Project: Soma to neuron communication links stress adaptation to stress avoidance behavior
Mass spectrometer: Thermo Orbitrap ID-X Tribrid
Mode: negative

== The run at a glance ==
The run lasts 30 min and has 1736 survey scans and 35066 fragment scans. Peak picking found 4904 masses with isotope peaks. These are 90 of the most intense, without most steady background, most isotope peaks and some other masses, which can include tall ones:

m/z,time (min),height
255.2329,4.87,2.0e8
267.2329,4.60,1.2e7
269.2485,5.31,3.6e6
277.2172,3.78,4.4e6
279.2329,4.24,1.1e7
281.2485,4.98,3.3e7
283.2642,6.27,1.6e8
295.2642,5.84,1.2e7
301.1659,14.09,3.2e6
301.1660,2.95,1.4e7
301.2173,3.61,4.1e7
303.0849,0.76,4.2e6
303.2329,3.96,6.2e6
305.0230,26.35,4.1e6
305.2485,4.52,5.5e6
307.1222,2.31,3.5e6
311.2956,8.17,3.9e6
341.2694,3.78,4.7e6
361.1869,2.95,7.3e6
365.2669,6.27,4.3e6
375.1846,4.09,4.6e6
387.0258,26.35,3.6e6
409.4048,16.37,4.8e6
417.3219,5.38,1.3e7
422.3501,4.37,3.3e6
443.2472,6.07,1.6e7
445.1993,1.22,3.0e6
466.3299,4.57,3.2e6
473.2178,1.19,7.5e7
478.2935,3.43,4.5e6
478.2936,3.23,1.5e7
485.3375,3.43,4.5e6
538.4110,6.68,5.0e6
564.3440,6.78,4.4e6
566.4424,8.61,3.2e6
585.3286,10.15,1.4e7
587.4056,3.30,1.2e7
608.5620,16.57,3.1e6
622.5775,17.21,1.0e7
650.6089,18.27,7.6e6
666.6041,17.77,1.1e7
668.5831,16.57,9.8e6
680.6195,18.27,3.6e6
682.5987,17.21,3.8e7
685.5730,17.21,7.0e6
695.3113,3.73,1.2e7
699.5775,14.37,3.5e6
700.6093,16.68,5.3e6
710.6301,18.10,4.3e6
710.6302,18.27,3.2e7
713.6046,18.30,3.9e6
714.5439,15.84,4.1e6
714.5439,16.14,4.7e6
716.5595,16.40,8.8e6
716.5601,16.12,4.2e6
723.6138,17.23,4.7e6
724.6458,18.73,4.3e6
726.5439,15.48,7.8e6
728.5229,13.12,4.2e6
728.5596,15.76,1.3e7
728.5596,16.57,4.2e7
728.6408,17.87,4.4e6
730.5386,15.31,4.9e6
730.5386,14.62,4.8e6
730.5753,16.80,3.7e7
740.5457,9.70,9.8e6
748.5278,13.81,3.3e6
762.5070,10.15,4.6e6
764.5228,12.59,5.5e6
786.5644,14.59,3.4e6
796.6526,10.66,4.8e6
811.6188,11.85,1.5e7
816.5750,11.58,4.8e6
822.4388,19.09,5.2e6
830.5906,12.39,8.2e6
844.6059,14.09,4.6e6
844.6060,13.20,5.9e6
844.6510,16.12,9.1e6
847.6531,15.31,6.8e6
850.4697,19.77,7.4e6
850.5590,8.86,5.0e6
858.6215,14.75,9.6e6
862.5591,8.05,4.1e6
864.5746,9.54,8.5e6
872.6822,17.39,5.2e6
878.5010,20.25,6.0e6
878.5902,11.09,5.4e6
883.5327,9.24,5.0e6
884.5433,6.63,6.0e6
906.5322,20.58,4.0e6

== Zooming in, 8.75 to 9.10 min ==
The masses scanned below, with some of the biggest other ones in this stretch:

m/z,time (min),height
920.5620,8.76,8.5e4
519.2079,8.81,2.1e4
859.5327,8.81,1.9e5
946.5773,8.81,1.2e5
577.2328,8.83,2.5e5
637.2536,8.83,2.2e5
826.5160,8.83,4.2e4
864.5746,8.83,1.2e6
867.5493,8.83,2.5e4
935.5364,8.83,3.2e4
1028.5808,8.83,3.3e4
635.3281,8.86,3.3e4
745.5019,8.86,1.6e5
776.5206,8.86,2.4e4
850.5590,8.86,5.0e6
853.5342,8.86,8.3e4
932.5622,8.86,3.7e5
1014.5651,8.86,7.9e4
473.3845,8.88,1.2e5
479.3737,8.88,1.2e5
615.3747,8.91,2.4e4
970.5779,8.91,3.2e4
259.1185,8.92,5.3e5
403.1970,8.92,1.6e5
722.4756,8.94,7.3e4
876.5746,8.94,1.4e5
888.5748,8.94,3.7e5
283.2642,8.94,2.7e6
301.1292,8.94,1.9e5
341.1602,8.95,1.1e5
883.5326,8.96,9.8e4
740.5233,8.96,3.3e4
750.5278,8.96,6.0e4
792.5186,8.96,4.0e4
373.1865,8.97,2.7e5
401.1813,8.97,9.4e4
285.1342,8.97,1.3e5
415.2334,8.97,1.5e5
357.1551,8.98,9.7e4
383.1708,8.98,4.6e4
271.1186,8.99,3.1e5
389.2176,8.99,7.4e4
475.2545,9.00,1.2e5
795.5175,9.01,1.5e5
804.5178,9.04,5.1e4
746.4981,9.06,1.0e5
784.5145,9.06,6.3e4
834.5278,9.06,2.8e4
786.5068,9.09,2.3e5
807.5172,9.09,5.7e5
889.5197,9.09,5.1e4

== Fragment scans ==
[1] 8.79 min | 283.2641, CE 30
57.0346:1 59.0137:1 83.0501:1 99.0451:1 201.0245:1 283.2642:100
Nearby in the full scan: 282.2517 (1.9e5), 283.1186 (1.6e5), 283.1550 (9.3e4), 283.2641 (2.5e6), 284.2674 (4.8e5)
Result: Ion formula C18H35O2-; adduct and structure open. Confidence 0.99. Likely class: Fatty Acyls. May be an in-source fragment.
Fragment ions:
  57.0346 = C3H5O-
  59.0137 = C2H3O2-
  83.0501 = C5H7O-
  99.0451 = C5H7O2-
  283.2642 = precursor

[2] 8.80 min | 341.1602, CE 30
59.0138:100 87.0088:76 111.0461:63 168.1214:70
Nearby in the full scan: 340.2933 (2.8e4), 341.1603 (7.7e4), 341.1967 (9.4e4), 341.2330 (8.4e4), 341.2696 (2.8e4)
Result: Ion formula C17H25O7-; adduct and structure open. Confidence 0.91.
Fragment ions:
  59.0138 = C2H3O2-
  87.0088 = C3H3O3-
  111.0461 = C6H7O2-

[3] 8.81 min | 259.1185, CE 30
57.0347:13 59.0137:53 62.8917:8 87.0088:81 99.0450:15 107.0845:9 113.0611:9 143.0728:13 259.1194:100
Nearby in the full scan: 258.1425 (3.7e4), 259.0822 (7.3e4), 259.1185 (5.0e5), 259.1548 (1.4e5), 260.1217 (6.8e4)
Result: Ion formula C12H19O6-; adduct and structure open. Confidence 1.00.
Fragment ions:
  57.0347 = C3H5O-
  59.0137 = C2H3O2-
  87.0088 = C3H3O3-
  99.0450 = C5H7O2-
  113.0611 = C6H9O2-
  259.1194 = precursor

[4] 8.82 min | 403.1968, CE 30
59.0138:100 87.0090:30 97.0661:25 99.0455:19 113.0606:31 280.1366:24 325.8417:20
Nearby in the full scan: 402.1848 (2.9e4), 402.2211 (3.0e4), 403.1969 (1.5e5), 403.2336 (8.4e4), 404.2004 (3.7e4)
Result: Ion formula C19H31O9-; adduct and structure open. Confidence 1.00.
Fragment ions:
  59.0138 = C2H3O2-
  87.0090 = C3H3O3-
  97.0661 = C6H9O-
  99.0455 = C5H7O2-
  113.0606 = C6H9O2-

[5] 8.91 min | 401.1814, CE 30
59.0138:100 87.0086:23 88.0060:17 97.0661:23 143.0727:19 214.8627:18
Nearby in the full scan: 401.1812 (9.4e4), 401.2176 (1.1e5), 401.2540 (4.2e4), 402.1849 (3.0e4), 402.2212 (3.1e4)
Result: Ion formula C19H29O9-; adduct and structure open. Confidence 0.98.
Fragment ions:
  59.0138 = C2H3O2-
  87.0086 = C3H3O3-
  97.0661 = C6H9O-

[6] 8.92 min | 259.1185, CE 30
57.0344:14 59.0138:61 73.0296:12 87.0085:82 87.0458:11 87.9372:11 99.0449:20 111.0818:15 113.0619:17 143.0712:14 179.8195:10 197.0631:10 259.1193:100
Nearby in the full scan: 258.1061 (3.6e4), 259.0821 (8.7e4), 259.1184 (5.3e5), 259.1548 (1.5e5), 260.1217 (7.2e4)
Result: Ion formula C12H19O6-; adduct and structure open. Confidence 1.00.
Fragment ions:
  57.0344 = C3H5O-
  59.0138 = C2H3O2-
  73.0296 = C3H5O2-
  87.0085 = C3H3O3-
  87.0458 = C4H7O2-
  99.0449 = C5H7O2-
  111.0818 = C7H11O-
  143.0712 = C7H11O3-
  259.1193 = precursor

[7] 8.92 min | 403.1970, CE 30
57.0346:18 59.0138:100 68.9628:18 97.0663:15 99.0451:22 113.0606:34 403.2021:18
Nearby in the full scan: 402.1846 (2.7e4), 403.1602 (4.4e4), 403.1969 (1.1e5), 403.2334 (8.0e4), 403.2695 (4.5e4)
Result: Ion formula C19H31O9-; adduct and structure open. Confidence 0.99.
Fragment ions:
  57.0346 = C3H5O-
  59.0138 = C2H3O2-
  97.0663 = C6H9O-
  99.0451 = C5H7O2-
  113.0606 = C6H9O2-
  403.2021 = precursor

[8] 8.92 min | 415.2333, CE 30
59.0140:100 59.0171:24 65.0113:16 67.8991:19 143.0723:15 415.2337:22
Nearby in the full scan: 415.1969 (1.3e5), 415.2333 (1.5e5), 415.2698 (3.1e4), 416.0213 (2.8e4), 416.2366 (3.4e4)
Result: Ion formula C21H35O8-; adduct and structure open. Confidence 0.90.
Fragment ions:
  59.0140 = C2H3O2-
  143.0723 = C7H11O3-
  415.2337 = precursor

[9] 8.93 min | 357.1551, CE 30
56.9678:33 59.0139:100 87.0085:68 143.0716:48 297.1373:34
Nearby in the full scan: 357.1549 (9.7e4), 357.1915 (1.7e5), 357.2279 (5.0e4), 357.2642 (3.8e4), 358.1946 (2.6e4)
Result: Ion formula C17H25O8-; adduct and structure open. Confidence 0.92.
Fragment ions:
  59.0139 = C2H3O2-
  87.0085 = C3H3O3-
  143.0716 = C7H11O3-

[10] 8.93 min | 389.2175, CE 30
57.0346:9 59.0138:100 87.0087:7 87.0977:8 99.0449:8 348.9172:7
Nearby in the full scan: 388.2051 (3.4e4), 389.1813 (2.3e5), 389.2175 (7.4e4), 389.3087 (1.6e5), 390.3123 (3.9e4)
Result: Ion formula C19H33O8-; adduct and structure open. Confidence 0.95.
Fragment ions:
  57.0346 = C3H5O-
  59.0138 = C2H3O2-
  87.0087 = C3H3O3-
  99.0449 = C5H7O2-

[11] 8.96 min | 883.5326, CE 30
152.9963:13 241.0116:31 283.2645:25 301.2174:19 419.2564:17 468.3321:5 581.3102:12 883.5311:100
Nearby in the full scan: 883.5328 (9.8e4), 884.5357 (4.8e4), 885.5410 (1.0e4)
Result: Level 3: PI 18:0_20:5 | C47H81O13P | [M-H]-. Double-bond positions are not determined.
Fragment ions:
  152.9963 = C3H6O5P-
  241.0116 = C6H10O8P-
  283.2645 = C18H35O2-
  301.2174 = C20H29O2-
  419.2564 = C21H40O6P-
  581.3102 = C27H50O11P-
  883.5311 = precursor

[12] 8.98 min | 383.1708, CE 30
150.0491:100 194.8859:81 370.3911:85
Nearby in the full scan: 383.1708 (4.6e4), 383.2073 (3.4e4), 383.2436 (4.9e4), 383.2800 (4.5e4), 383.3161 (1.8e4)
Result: Ion formula probably C19H27O8-. Another ion of the same compound would help confirm this. Some main peaks are unassigned, so the spectrum may be mixed. The spectrum may be mixed.

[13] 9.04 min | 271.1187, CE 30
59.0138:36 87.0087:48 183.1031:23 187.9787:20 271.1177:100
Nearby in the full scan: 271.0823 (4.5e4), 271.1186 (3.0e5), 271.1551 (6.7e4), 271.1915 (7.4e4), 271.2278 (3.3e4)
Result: Ion formula probably C13H19O6-. Confidence 0.75.
Fragment ions:
  59.0138 = C2H3O2-
  87.0087 = C3H3O3-
  183.1031 = C10H15O3- (C3H4O3 lost)
  271.1177 = precursor

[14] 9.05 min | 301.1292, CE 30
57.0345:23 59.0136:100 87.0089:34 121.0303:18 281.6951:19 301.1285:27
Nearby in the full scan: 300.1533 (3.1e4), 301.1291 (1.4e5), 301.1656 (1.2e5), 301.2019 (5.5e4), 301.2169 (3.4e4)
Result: Ion formula probably C14H21O7-. Confidence 0.68. The spectrum may be mixed.
Fragment ions:
  57.0345 = C3H5O-
  59.0136 = C2H3O2-
  87.0089 = C3H3O3-
  121.0303 = C7H5O2-
  301.1285 = precursor

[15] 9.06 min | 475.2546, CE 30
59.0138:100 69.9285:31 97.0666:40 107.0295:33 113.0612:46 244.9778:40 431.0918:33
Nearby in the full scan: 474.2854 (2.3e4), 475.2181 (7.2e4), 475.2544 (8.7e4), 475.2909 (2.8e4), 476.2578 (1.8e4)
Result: Ion formula probably C23H39O10-. Confidence 0.59. The spectrum may be mixed.
Fragment ions:
  59.0138 = C2H3O2-
  97.0666 = C6H9O-
  113.0612 = C6H9O2-

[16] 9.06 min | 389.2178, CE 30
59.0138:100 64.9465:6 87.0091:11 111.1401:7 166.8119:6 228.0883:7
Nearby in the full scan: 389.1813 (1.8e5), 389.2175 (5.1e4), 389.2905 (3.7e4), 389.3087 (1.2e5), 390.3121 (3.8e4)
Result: Ion formula probably C19H33O8-. Confidence 0.61. The spectrum may be mixed.
Fragment ions:
  59.0138 = C2H3O2-
  87.0091 = C3H3O3-

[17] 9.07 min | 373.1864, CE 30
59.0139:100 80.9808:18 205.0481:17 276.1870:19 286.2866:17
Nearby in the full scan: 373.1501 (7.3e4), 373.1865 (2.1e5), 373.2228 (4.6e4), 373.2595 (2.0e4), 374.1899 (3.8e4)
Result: Ion formula probably C18H29O8-. Confidence 0.89.
Fragment ions:
  59.0139 = C2H3O2-

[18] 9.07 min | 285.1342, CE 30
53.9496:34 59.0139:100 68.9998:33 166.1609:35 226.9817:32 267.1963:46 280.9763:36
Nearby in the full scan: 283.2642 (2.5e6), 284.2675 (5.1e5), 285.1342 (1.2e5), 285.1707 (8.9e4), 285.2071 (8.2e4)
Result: Ion formula probably C14H21O6-. The spectrum may be mixed.

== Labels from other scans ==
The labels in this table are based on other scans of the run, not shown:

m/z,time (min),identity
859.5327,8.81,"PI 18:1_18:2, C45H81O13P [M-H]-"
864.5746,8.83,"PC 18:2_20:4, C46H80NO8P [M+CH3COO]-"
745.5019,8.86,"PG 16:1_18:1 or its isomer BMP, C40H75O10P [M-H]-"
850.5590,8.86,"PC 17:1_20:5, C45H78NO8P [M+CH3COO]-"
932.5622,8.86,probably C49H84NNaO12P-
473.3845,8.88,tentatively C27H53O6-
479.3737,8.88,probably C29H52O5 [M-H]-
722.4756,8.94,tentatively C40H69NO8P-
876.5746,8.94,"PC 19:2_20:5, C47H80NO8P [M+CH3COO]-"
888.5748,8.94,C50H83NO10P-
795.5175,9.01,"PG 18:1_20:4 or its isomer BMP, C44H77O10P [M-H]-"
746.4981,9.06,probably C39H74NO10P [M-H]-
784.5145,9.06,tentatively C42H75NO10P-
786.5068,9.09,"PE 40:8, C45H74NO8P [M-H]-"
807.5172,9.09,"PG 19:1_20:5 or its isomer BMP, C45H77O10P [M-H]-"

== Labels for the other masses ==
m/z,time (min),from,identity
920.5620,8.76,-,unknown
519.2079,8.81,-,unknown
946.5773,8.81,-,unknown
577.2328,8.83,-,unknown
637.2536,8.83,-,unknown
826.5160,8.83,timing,probably [M+Cl]- of the molecule that gives 850.5590 (PC 17:1_20:5)
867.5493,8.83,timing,probably [M+NO3]- of the molecule that gives 864.5746 (PC 18:2_20:4)
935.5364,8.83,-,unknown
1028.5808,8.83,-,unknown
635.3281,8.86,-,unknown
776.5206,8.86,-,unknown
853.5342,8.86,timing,probably [M+NO3]- of the molecule that gives 850.5590 (PC 17:1_20:5)
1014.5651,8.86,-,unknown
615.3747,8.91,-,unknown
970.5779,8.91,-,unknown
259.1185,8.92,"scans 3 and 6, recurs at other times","C12H19O6- (perhaps background, or a peak's tail)"
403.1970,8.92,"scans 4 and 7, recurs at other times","C19H31O9- (perhaps background, or a peak's tail)"
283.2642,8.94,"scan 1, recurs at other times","C18H35O2- (perhaps background, or a peak's tail)"
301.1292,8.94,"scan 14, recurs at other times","tentatively C14H21O7- (the spectrum may be mixed) (perhaps background, or a peak's tail)"
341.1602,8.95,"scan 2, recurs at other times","C17H25O7- (perhaps background, or a peak's tail)"
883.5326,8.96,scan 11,"PI 18:0_20:5, C47H81O13P [M-H]-"
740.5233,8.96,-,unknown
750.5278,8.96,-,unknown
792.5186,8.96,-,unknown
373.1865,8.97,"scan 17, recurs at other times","tentatively C18H29O8- (perhaps background, or a peak's tail)"
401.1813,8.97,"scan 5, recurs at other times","C19H29O9- (perhaps background, or a peak's tail)"
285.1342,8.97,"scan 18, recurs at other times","tentatively C14H21O6- (the spectrum may be mixed) (perhaps background, or a peak's tail)"
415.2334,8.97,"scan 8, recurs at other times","C21H35O8- (perhaps background, or a peak's tail)"
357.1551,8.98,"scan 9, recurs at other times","C17H25O8- (perhaps background, or a peak's tail)"
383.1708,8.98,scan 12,tentatively C19H27O8- (the spectrum may be mixed)
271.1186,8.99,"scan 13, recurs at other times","tentatively C13H19O6- (perhaps background, or a peak's tail)"
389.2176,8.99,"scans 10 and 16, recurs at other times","C19H33O8- (perhaps background, or a peak's tail)"
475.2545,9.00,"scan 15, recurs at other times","tentatively C23H39O10- (the spectrum may be mixed) (perhaps background, or a peak's tail)"
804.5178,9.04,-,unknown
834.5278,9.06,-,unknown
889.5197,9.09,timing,probably [M-H+CH3COONa]- of the molecule that gives 807.5172 (PG 19:1_20:5 or its isomer BMP)

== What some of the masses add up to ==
- At 8.83 min, 2 masses probably come from one molecule, PC 18:2_20:4 (C46H80NO8P): 864.5746 [M+CH3COO]- and 867.5493 [M+NO3]-.
- At 8.86 min, 3 masses probably come from one molecule, PC 17:1_20:5 (C45H78NO8P): 850.5590 [M+CH3COO]-, 826.5160 [M+Cl]- and 853.5342 [M+NO3]-.
- At 9.09 min, 2 masses probably come from one molecule, PG 19:1_20:5 or its isomer BMP (C45H77O10P): 807.5172 [M-H]- and 889.5197 [M-H+CH3COONa]-.